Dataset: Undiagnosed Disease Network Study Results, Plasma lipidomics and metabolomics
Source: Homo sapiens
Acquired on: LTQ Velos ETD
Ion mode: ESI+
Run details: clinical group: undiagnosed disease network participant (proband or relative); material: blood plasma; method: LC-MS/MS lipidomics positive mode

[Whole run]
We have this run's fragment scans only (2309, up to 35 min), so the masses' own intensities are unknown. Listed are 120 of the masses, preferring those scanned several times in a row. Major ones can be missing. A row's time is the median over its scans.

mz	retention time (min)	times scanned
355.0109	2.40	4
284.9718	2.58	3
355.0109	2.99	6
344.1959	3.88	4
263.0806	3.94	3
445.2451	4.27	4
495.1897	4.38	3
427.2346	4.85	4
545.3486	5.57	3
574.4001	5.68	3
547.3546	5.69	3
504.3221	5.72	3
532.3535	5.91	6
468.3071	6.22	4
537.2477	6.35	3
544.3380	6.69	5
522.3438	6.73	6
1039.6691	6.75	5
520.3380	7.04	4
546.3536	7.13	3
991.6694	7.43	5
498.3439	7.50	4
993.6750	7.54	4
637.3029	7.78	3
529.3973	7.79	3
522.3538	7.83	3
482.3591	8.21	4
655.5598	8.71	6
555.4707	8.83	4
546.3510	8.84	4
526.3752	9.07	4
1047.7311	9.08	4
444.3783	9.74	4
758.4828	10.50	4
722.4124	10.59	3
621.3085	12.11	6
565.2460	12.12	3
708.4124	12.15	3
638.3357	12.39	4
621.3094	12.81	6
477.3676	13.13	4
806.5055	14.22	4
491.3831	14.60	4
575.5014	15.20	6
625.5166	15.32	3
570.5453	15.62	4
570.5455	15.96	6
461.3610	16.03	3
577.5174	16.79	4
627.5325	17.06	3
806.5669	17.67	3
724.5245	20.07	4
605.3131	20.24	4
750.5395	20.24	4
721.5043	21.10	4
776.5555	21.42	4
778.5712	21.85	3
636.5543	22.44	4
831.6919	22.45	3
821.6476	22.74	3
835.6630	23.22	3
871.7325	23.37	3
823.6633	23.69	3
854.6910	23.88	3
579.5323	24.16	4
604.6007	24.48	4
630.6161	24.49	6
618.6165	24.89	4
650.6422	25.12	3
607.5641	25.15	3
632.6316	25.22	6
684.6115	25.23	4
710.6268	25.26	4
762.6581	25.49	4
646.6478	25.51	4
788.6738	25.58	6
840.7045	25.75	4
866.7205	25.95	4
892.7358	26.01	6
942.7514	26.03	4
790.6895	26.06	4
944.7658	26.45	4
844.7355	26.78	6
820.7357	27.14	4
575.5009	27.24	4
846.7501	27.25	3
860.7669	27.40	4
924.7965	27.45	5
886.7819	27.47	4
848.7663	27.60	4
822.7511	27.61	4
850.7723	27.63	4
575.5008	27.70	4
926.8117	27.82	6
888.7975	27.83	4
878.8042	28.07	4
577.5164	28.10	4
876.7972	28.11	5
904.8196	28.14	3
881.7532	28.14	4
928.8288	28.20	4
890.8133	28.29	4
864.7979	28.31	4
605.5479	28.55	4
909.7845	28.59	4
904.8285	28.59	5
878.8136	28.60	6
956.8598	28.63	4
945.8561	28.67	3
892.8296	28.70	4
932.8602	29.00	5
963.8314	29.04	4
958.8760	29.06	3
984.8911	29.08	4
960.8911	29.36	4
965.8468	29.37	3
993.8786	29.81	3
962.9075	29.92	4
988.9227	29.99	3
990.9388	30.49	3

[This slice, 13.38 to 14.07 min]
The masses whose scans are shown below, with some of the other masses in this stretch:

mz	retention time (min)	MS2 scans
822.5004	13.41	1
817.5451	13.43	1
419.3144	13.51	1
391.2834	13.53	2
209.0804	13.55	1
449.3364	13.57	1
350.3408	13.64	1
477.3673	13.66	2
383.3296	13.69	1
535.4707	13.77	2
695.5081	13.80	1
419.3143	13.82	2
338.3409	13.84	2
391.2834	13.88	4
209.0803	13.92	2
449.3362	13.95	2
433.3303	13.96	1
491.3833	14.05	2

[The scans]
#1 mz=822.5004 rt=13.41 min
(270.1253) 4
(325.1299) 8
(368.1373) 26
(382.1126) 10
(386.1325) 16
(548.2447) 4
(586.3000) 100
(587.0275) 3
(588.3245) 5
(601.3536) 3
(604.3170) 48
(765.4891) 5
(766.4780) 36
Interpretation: C48H69N3NaO7+; most likely C48H69N3O7 as [M+Na]+. No structure assigned. This scan alone may not settle the call.
Peak formulas, by exact mass:
m/z 604.3170 C38H45NaO5+•
m/z 382.1126 C18H19N2NaO6+•
m/z 325.1299 C20H18N2NaO+
Ranked candidates for C48H69N3O7 [M+Na]+:
CC(C)(C)c1cc(Cn2c(=O)n(Cc3cc(C(C)(C)C)c(O)c(C(C)(C)C)c3)c(=O)n(Cc3cc(C(C)(C)C)c(O)c(C(C)(C)CO)c3)c2=O)cc(C(C)(C)C)c1O (in silico), p=0.05
CC(C)(C)c1cc(Cn2c(=O)n(Cc3cc(C(C)(C)C)c(O)c(C(C)(C)C)c3)c(=O)n(C(O)c3cc(C(C)(C)C)c(O)c(C(C)(C)C)c3)c2=O)cc(C(C)(C)C)c1O (in silico), p=0.03
CC(C)(C)c1cc(Cn2c(=O)n(Cc3cc(C(C)(C)C)c(O)c(C(C)(C)C)c3)c(=O)n(Cc3cc(C(C)(C)C)c(O)c(C(C)(C)C)c3O)c2=O)cc(C(C)(C)C)c1O (in silico), p=0.03
none of these, p=0.89

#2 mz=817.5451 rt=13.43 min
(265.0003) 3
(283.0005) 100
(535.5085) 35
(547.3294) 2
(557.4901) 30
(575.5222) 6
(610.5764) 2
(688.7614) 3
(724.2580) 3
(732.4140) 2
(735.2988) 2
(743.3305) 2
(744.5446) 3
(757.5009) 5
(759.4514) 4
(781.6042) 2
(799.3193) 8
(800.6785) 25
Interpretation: Comes out with scan 1, and the two masses fit one molecule, C48H69N3O7, as [M+Na]+ there and [M+NH4]+ here. So this ion is probably C48H73N4O7+.

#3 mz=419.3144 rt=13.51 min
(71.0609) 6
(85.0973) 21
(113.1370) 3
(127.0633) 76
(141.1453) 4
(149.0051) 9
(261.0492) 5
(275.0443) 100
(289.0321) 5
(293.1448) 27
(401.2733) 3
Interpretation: Composition C26H43O4+; not identified further. This scan alone may not settle the call. Some main peaks are unassigned, so the spectrum may be mixed.

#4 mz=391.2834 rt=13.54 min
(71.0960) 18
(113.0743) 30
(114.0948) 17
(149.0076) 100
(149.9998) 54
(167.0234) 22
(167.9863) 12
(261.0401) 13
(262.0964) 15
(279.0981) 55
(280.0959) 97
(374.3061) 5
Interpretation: Tentative composition C24H39O4+. This scan alone may not settle the call. Some main peaks are unassigned, so the spectrum may be mixed.

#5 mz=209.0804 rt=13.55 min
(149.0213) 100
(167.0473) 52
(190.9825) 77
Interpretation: Tentative composition C11H13O4+. This scan alone may not settle the call. Some main peaks are unassigned, so the spectrum may be mixed.

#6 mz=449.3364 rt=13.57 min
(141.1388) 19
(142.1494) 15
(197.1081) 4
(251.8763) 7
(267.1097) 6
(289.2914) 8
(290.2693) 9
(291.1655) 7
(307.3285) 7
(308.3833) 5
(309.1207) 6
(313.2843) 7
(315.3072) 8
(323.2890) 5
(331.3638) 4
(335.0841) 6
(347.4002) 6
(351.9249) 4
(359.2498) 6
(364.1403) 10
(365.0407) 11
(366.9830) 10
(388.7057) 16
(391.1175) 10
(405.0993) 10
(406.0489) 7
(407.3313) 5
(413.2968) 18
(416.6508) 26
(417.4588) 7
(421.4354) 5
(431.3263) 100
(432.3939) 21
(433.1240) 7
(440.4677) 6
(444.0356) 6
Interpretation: Tentative composition C26H45N2O4+.

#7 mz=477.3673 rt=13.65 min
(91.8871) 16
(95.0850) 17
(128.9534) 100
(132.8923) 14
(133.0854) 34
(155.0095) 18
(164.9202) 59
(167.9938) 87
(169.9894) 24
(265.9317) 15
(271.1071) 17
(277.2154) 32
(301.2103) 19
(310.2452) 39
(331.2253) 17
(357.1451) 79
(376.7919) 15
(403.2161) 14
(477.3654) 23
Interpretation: Small ions: 133.0854 C6H13O3+, 95.0850 C7H11+.

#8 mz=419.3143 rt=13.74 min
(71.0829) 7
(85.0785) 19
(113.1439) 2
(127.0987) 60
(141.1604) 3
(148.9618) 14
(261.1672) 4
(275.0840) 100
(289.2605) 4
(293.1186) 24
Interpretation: Composition C26H43O4+; not identified further. This scan alone may not settle the call. Some main peaks are unassigned, so the spectrum may be mixed.

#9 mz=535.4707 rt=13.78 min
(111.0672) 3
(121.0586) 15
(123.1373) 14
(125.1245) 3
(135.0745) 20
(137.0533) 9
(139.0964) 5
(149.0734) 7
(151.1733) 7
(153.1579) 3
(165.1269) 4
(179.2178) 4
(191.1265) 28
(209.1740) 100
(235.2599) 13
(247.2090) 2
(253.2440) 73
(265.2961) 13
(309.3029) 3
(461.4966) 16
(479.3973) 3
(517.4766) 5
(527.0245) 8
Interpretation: Composition C34H63O4+; not identified further. This scan alone may not settle the call.

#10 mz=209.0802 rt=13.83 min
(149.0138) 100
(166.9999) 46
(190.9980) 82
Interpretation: Composition C11H13O4+; not identified further. This scan alone may not settle the call. Some main peaks are unassigned, so the spectrum may be mixed.

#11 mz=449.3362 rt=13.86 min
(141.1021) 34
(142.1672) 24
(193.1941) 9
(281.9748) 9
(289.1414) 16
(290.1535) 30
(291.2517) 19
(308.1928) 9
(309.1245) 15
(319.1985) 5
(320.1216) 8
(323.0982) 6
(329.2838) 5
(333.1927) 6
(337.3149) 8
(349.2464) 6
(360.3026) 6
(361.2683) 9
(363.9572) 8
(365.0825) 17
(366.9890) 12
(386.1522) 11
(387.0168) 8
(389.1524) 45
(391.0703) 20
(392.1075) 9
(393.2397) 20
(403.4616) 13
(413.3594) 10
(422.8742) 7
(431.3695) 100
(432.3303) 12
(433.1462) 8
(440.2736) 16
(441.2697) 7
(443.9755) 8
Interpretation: Tentative composition C26H45N2O4+. This scan alone may not settle the call. Some main peaks are unassigned, so the spectrum may be mixed.

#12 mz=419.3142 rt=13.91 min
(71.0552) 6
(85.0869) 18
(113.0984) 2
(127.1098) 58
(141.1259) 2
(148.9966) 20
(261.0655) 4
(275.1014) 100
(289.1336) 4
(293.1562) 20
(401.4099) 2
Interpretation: Composition C26H43O4+; not identified further. This scan alone may not settle the call. Some main peaks are unassigned, so the spectrum may be mixed.

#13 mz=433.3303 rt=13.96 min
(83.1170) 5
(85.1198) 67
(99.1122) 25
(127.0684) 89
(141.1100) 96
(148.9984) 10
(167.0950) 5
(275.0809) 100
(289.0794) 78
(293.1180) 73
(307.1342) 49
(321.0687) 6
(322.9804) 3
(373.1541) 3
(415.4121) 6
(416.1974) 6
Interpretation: Tentative composition C27H45O4+. This scan alone may not settle the call. Some main peaks are unassigned, so the spectrum may be mixed.

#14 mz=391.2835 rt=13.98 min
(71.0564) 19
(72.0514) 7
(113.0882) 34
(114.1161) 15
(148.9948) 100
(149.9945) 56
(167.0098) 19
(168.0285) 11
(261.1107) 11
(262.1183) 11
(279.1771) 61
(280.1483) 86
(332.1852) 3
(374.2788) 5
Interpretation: Tentative composition C24H39O4+. This scan alone may not settle the call. Some main peaks are unassigned, so the spectrum may be mixed.

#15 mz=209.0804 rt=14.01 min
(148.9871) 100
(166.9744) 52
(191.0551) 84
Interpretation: Tentative composition C11H13O4+. Some main peaks are unassigned, so the spectrum may be mixed.

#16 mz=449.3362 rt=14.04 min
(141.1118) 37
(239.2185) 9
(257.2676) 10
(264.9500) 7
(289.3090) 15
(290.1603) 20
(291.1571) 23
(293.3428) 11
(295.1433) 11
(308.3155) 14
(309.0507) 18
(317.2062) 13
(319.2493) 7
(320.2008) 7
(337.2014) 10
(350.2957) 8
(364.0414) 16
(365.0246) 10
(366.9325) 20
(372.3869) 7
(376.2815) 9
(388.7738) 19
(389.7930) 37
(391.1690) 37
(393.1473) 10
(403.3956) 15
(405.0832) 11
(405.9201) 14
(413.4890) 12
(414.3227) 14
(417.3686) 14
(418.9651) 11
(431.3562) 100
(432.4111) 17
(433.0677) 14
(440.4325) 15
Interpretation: Tentative composition C26H45N2O4+. This scan alone may not settle the call. Some main peaks are unassigned, so the spectrum may be mixed.

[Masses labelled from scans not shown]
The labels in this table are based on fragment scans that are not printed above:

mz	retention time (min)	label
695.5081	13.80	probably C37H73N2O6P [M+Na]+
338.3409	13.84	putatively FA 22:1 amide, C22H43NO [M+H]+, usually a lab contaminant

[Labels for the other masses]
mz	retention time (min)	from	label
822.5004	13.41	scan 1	probably C48H69N3O7 [M+Na]+
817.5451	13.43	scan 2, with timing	probably [M+NH4]+ of the molecule that gives 822.5004 (C48H69N3O7)
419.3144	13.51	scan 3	probably C26H43O4+ (the spectrum may be mixed)
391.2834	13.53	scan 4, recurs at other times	tentatively C24H39O4+ (the spectrum may be mixed) (perhaps background, or a peak's tail)
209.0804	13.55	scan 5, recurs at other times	tentatively C11H13O4+ (the spectrum may be mixed) (perhaps background, or a peak's tail)
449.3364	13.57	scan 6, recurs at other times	tentatively C26H45N2O4+ (perhaps background, or a peak's tail)
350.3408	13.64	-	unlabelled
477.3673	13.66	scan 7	unlabelled
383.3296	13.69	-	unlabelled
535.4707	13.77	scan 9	probably C34H63O4+
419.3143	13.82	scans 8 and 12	probably C26H43O4+ (the spectrum may be mixed)
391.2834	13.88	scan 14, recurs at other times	tentatively C24H39O4+ (the spectrum may be mixed) (perhaps background, or a peak's tail)
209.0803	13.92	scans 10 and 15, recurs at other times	probably C11H13O4+ (the spectrum may be mixed) (perhaps background, or a peak's tail)
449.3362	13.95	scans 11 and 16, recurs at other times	tentatively C26H45N2O4+ (the spectrum may be mixed) (perhaps background, or a peak's tail)
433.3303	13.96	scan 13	tentatively C27H45O4+ (the spectrum may be mixed)
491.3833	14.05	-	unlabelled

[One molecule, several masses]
- At 13.41 min, 2 masses probably come from one molecule, C48H69N3O7: 822.5004 [M+Na]+ and 817.5451 [M+NH4]+.